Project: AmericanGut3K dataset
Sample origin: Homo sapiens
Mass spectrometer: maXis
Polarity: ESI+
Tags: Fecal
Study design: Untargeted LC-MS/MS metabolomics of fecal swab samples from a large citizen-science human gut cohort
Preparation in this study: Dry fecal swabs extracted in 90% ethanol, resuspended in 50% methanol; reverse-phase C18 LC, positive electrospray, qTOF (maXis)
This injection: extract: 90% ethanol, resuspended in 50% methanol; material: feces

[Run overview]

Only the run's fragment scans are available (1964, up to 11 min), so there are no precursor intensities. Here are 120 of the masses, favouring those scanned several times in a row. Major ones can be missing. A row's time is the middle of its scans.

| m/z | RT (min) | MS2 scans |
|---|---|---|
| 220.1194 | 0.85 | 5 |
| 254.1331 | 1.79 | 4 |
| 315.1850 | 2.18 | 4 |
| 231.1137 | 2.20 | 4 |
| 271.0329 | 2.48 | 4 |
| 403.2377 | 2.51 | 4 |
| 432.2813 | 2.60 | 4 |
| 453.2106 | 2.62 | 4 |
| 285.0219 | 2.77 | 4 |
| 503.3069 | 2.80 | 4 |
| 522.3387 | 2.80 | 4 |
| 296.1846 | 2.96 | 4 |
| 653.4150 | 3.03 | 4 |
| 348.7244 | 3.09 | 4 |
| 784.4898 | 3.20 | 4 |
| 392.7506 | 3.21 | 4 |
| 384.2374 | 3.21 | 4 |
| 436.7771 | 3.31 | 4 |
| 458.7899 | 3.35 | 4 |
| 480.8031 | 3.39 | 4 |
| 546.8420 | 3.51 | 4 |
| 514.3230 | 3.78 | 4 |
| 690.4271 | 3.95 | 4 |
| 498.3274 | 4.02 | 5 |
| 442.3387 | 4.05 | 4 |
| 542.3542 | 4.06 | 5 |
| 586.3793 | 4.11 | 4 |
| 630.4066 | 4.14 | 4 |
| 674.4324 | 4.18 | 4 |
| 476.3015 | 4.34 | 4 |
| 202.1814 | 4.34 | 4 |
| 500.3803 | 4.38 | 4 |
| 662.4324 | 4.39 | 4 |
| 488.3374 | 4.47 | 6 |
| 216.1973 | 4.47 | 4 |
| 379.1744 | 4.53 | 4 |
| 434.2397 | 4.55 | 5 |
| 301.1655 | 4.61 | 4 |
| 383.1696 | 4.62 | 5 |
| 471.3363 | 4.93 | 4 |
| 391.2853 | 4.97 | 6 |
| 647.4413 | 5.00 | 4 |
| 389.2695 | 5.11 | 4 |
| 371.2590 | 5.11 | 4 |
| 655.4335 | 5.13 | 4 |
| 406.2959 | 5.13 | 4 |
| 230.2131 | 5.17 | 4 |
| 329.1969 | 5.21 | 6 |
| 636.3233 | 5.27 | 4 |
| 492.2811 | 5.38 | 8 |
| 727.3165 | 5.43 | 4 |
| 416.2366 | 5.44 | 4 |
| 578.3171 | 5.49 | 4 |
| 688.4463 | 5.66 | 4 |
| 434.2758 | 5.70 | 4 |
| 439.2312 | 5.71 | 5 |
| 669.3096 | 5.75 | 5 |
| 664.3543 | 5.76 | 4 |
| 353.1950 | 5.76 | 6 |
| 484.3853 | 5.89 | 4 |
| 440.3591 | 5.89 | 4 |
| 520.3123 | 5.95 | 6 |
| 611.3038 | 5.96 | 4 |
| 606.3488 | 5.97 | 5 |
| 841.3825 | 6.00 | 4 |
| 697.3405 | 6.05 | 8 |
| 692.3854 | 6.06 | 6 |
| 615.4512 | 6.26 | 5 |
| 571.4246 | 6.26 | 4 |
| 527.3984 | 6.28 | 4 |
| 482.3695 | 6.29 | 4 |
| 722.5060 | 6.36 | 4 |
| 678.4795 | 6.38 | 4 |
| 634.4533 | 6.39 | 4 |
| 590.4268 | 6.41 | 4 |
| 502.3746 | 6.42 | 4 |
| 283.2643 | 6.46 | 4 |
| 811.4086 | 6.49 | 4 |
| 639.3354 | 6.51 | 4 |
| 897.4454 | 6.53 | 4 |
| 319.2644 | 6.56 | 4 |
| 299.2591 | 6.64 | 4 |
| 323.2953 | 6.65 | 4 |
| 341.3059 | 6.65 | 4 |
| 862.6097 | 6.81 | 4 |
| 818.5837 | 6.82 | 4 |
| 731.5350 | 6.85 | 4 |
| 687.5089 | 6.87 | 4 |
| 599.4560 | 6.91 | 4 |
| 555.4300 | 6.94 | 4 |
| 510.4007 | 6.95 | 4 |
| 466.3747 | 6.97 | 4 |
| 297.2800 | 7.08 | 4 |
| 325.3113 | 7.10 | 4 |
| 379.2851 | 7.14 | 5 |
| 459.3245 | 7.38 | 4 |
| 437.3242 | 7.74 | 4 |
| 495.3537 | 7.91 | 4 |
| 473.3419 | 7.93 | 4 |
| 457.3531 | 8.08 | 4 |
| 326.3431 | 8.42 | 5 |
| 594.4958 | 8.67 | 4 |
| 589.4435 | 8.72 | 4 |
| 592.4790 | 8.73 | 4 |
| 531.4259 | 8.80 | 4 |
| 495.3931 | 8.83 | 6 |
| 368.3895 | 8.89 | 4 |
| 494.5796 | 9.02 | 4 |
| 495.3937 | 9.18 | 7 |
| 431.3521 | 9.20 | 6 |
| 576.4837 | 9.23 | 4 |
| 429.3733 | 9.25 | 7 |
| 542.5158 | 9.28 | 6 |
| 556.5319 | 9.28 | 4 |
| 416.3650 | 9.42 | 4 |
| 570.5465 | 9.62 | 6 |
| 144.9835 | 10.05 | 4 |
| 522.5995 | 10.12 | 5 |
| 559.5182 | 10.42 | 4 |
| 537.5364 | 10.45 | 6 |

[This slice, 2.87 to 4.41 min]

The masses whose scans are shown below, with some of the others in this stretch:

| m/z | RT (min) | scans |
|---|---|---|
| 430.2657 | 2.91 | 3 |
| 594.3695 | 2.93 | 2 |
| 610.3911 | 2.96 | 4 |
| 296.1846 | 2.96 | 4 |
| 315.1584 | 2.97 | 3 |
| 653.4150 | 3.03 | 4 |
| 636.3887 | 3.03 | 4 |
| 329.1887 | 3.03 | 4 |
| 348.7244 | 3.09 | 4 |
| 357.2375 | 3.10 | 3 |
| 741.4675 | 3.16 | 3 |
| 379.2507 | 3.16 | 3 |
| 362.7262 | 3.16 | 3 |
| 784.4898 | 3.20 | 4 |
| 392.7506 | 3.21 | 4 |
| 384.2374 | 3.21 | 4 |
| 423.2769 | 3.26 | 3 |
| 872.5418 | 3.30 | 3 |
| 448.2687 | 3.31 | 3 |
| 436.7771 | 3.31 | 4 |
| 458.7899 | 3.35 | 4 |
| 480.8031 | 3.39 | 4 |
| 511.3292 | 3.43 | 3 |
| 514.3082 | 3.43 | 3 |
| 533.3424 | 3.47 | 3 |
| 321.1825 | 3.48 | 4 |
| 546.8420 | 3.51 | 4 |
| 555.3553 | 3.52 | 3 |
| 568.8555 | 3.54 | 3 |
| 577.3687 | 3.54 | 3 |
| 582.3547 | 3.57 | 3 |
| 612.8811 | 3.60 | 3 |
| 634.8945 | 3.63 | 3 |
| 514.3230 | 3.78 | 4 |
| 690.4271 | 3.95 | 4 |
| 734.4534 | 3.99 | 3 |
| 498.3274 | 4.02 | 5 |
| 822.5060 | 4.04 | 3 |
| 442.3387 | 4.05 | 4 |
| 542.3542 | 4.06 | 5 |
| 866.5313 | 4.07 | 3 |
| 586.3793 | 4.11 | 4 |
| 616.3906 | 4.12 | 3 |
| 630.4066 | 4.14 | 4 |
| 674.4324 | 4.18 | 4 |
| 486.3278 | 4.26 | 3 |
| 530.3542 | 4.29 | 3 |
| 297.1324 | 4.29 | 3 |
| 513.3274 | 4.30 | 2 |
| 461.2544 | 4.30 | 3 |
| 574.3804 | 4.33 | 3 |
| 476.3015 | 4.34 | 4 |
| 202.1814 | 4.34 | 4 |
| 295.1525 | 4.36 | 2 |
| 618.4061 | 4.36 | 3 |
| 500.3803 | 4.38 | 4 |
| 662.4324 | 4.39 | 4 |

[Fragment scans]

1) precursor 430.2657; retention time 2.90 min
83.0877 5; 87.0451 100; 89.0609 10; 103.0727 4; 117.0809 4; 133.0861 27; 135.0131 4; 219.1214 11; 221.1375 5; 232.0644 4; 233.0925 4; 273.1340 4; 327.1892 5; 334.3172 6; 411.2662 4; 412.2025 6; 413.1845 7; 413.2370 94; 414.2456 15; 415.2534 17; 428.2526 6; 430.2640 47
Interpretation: Best ion formula, uncertain: C18H40NO10+. Another ion of the same compound would help confirm this.
Fragment ions: m/z 430.2640 precursor; m/z 413.2370 C18H37O10+ (loss of NH3); m/z 232.0644 C5H14NO9+ (loss of C13H26O); m/z 221.1375 C10H21O5+; m/z 219.1214 C10H19O5+

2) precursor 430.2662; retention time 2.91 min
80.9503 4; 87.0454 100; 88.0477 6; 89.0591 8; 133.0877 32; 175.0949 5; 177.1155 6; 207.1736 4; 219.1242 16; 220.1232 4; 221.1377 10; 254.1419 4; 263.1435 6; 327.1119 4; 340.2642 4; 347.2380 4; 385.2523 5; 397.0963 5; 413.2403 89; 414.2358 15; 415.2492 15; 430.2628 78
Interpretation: Mass differences fit NH3 to 413.2403. Fragments with one fitting formula: 89.0591 C4H9O2+.

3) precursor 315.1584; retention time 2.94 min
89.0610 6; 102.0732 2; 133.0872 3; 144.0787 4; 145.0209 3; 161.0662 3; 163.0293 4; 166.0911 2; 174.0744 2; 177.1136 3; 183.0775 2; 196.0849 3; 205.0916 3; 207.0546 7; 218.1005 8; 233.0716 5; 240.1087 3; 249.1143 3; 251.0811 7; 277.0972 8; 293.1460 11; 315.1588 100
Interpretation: Best ion formula, uncertain: C19H23O4+. A better scan would help confirm this.

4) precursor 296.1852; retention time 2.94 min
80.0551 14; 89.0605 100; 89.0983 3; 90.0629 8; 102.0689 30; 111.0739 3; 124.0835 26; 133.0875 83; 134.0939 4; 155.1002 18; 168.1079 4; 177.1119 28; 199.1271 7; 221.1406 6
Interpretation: C16H26NO4+; most likely C16H25NO4 as [M+H]+. No structure assigned. A better scan would help confirm this.

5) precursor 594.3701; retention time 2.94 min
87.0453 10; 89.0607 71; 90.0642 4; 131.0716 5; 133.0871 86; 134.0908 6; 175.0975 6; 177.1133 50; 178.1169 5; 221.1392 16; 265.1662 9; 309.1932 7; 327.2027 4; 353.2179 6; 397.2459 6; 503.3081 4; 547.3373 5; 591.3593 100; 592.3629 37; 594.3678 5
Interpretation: Best ion formula, uncertain: C25H56NO14+. A better scan would help confirm this.

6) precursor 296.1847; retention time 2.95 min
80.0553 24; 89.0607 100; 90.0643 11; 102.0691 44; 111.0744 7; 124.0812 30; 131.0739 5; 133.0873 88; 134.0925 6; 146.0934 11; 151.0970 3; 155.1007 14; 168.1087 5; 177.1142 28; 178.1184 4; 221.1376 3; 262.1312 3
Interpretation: Best ion formula, uncertain: C16H26NO4+. A better scan would help confirm this.

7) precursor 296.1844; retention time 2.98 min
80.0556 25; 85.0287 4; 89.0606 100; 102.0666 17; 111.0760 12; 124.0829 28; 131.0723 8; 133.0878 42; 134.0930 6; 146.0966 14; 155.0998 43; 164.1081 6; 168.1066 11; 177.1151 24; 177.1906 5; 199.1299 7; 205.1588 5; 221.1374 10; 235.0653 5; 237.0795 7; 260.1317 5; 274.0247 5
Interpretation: Best ion formula, uncertain: C16H26NO4+. A better scan would help confirm this.

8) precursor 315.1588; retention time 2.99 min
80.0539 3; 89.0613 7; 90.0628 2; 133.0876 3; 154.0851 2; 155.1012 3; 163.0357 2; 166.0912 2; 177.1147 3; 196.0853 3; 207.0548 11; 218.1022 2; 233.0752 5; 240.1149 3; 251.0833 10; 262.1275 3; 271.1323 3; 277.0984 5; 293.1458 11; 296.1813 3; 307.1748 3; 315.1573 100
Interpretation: Best ion formula, uncertain: C19H23O4+.

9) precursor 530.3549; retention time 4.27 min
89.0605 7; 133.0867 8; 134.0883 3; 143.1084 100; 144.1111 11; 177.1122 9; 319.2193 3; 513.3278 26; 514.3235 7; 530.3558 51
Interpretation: Composition C24H52NO11+; not identified further. A better scan would help confirm this. Much of the strong signal is not assigned to this ion.

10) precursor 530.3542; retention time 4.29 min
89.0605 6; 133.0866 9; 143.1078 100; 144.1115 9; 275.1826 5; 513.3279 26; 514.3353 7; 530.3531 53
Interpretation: Composition C24H52NO11+; not identified further. A better scan would help confirm this.

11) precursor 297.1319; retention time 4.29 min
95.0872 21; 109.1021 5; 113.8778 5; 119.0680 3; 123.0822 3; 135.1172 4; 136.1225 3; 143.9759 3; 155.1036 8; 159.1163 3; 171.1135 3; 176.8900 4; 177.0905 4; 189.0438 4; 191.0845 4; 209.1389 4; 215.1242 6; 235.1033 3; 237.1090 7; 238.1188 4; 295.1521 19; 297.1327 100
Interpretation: Mass differences fit C2H4O2 to 237.1090. Fragments with one fitting formula: 159.1163 C12H15+, 135.1172 C10H15+.

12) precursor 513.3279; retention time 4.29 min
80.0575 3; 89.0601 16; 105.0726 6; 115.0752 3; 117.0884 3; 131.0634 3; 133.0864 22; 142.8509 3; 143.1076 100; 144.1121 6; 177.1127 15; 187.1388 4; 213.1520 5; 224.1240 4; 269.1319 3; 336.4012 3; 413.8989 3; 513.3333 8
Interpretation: Composition C24H49O11+; not identified further. A better scan would help confirm this.

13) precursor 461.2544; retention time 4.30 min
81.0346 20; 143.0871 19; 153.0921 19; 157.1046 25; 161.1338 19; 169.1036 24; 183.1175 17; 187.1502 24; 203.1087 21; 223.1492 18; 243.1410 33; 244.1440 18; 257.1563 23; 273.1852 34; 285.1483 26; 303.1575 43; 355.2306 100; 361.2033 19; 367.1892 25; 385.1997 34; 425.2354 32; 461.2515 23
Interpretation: Best ion formula, uncertain: C26H37O7+. A better scan would help confirm this. Much of the strong signal is not assigned to this ion.

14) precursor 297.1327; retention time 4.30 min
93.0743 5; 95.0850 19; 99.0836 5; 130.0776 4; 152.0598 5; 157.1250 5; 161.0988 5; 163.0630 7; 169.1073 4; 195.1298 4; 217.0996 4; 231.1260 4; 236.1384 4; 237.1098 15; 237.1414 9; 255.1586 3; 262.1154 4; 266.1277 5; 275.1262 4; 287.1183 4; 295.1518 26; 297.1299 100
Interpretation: Best ion formula, uncertain: C13H22NaO6+. A better scan would help confirm this.

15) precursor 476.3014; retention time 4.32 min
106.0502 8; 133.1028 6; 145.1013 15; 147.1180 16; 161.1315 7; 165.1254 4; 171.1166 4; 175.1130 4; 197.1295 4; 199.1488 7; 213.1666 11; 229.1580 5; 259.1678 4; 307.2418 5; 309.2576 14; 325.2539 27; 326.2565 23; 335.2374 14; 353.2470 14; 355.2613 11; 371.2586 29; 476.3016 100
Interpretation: C27H42NO6+; most likely C27H41NO6 as [M+H]+. No structure assigned. Likely class: Steroids and steroid derivatives.
Fragment ions: m/z 476.3016 precursor; m/z 371.2586 C24H35O3+ (loss of C3H7NO3); m/z 355.2613 C24H35O2+ (loss of C3H7NO4); m/z 353.2470 C24H33O2+ (loss of C3H9NO4); m/z 335.2374 C24H31O+; m/z 325.2539 C23H33O+ (loss of C4H9NO5); m/z 309.2576 C23H33+ (loss of C4H9NO6); m/z 307.2418 C23H31+ (loss of C4H11NO6); m/z 259.1678 C17H23O2+; m/z 229.1580 C16H21O+; m/z 199.1488 C15H19+; m/z 171.1166 C13H15+; m/z 161.1315 C12H17+; m/z 145.1013 C11H13+; m/z 106.0502 C3H8NO3+

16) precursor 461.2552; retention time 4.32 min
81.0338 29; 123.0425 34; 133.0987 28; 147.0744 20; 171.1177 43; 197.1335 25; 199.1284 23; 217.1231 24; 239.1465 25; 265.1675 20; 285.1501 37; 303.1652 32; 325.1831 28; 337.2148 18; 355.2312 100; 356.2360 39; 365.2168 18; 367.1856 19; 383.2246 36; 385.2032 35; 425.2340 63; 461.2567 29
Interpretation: Best ion formula, uncertain: C26H37O7+. A better scan would help confirm this.

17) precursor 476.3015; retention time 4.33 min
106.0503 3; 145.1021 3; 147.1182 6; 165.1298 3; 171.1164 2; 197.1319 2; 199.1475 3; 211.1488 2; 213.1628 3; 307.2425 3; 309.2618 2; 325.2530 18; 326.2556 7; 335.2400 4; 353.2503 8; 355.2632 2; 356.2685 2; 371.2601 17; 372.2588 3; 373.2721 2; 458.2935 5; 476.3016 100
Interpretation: C27H42NO6+; most likely C27H41NO6 as [M+H]+. No structure assigned.

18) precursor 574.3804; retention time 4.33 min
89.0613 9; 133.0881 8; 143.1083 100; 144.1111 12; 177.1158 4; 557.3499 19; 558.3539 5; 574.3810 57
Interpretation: Composition C26H56NO12+; not identified further. A better scan would help confirm this. Much of the strong signal is not assigned to this ion.

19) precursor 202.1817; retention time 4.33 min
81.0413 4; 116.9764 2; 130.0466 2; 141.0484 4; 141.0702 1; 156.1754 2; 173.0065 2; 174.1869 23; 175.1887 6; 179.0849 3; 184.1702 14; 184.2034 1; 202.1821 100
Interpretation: Mass differences fit H2O to 184.1702, CO to 174.1869. Fragments with one fitting formula: 156.1754 C10H22N+.

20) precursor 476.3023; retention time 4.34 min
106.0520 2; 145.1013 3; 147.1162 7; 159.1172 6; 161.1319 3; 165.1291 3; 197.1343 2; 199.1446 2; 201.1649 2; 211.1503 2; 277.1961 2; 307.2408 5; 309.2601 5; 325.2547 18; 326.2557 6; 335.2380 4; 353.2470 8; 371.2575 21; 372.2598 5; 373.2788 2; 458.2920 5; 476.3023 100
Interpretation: C27H42NO6+; most likely C27H41NO6 as [M+H]+. No structure assigned. Likely class: Steroids and steroid derivatives.
Possible structures for C27H41NO6 [M+H]+ (probability): 0.10 CC(CCC(=O)NC(CO)C(=O)O)C1CCC2C3CCC4CC(=O)CCC4(C)C3CC(=O)C12C (in silico); 0.90 something else
Fragment ions: m/z 476.3023 precursor; m/z 458.2920 C27H40NO5+ (loss of H2O); m/z 371.2575 C24H35O3+ (loss of C3H7NO3); m/z 353.2470 C24H33O2+ (loss of C3H9NO4); m/z 335.2380 C24H31O+; m/z 307.2408 C23H31+ (loss of C4H11NO6); m/z 161.1319 C12H17+; m/z 159.1172 C12H15+; m/z 147.1162 C11H15+; m/z 145.1013 C11H13+

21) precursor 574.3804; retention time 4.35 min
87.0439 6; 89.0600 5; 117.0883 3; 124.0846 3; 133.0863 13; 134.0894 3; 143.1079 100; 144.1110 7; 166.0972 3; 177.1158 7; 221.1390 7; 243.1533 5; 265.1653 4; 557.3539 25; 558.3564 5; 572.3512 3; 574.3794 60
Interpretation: Composition C26H56NO12+; not identified further. A better scan would help confirm this.

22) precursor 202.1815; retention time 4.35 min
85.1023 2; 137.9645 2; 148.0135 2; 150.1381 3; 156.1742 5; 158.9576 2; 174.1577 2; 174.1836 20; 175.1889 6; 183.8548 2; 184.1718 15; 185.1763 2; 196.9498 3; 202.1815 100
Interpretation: Mass differences fit H2O to 184.1718. Fragments with one fitting formula: 156.1742 C10H22N+.

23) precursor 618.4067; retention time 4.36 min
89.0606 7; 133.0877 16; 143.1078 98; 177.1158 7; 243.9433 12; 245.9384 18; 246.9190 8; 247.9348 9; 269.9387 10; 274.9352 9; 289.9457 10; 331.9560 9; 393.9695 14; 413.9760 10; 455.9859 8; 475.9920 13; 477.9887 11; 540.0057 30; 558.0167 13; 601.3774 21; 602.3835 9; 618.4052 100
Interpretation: Composition C28H60NO13+; not identified further. A better scan would help confirm this.

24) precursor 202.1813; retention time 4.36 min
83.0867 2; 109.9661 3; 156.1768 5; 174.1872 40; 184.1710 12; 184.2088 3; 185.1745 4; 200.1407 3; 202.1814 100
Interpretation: Mass differences fit H2O to 184.1710, CO to 174.1872.

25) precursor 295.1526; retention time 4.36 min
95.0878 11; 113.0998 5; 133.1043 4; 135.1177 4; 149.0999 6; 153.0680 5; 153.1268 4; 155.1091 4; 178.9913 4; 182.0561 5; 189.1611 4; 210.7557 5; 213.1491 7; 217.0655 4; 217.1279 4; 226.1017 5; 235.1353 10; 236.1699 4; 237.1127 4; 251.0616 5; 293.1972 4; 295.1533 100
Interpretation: Unknown.

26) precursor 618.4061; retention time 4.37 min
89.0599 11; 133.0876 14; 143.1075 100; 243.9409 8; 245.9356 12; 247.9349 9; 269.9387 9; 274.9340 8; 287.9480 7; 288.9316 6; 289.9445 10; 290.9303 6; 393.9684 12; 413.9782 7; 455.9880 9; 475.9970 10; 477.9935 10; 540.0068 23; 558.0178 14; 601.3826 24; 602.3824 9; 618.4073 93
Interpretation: Composition C28H60NO13+; not identified further. A better scan would help confirm this.

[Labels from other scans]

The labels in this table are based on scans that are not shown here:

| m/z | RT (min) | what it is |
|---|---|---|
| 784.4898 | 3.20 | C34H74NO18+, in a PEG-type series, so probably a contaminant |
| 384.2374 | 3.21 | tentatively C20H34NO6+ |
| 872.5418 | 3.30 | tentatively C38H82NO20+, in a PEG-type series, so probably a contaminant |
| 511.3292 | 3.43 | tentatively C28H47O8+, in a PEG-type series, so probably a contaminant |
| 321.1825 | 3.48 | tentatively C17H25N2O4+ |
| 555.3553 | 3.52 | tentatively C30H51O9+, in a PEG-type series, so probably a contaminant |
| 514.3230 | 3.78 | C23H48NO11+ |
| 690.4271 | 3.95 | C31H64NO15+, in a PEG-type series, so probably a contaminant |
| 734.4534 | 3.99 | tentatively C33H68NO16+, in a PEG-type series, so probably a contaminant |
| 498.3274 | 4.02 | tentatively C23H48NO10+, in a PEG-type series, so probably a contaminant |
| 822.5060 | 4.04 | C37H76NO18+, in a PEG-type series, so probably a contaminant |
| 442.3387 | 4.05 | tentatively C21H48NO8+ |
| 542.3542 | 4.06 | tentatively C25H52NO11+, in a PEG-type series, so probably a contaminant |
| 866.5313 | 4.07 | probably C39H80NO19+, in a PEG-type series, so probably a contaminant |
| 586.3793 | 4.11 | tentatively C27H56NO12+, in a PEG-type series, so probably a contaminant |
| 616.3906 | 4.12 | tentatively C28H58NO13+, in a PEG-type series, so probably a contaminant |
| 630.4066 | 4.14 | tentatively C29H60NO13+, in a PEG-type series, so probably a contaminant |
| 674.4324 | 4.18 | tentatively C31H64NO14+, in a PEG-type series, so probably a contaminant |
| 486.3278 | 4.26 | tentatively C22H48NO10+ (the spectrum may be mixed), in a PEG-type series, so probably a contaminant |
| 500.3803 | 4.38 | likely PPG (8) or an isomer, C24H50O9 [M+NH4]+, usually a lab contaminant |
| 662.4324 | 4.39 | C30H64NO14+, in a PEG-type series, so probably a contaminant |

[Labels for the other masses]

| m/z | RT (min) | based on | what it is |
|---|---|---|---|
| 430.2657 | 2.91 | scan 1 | tentatively C18H40NO10+ |
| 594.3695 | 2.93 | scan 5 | tentatively C25H56NO14+, in a PEG-type series, so probably a contaminant |
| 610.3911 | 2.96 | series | probably a PEG-type polymer or detergent, in a series 44.026 Da apart in neutral mass |
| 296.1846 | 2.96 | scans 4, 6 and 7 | probably C16H25NO4 [M+H]+ |
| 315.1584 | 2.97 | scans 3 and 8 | tentatively C19H23O4+ |
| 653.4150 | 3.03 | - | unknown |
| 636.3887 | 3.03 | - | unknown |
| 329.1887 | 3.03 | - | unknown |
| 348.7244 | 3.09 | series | probably a PEG-type polymer or detergent, in a series 44.026 Da apart in neutral mass |
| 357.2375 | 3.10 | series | probably a PEG-type polymer or detergent, in a series 44.026 Da apart in neutral mass |
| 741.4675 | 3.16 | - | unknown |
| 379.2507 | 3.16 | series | probably a PEG-type polymer or detergent, in a series 44.026 Da apart in neutral mass |
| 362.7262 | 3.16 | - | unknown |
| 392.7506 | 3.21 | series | probably a PEG-type polymer or detergent, in a series 44.026 Da apart in neutral mass |
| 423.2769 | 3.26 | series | probably a PEG-type polymer or detergent, in a series 44.026 Da apart in neutral mass |
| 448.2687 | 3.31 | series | probably a PEG-type polymer or detergent, in a series 44.026 Da apart in neutral mass |
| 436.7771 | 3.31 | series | probably a PEG-type polymer or detergent, in a series 44.026 Da apart in neutral mass |
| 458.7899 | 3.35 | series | probably a PEG-type polymer or detergent, in a series 44.026 Da apart in neutral mass |
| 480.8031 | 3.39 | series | probably a PEG-type polymer or detergent, in a series 44.026 Da apart in neutral mass |
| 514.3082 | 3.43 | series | probably a PEG-type polymer or detergent, in a series 44.026 Da apart in neutral mass |
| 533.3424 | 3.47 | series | probably a PEG-type polymer or detergent, in a series 44.026 Da apart in neutral mass |
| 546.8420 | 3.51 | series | probably a PEG-type polymer or detergent, in a series 44.026 Da apart in neutral mass |
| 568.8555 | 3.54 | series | probably a PEG-type polymer or detergent, in a series 44.026 Da apart in neutral mass |
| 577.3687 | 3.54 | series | probably a PEG-type polymer or detergent, in a series 44.026 Da apart in neutral mass |
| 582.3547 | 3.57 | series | probably a PEG-type polymer or detergent, in a series 44.026 Da apart in neutral mass |
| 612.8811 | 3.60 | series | probably a PEG-type polymer or detergent, in a series 44.026 Da apart in neutral mass |
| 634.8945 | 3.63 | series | probably a PEG-type polymer or detergent, in a series 44.026 Da apart in neutral mass |
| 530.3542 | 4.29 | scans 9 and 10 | probably C24H52NO11+ (the spectrum may be mixed), in a PEG-type series, so probably a contaminant |
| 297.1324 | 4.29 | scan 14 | tentatively C13H22NaO6+ |
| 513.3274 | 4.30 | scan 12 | probably C24H49O11+ |
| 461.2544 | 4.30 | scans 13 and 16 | tentatively C26H37O7+ (the spectrum may be mixed) |
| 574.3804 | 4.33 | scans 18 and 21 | probably C26H56NO12+ (the spectrum may be mixed), in a PEG-type series, so probably a contaminant |
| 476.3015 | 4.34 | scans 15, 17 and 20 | probably C27H41NO6 [M+H]+ |
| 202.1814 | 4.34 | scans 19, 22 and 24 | unknown |
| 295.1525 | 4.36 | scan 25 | unknown |
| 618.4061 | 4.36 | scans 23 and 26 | probably C28H60NO13+, in a PEG-type series, so probably a contaminant |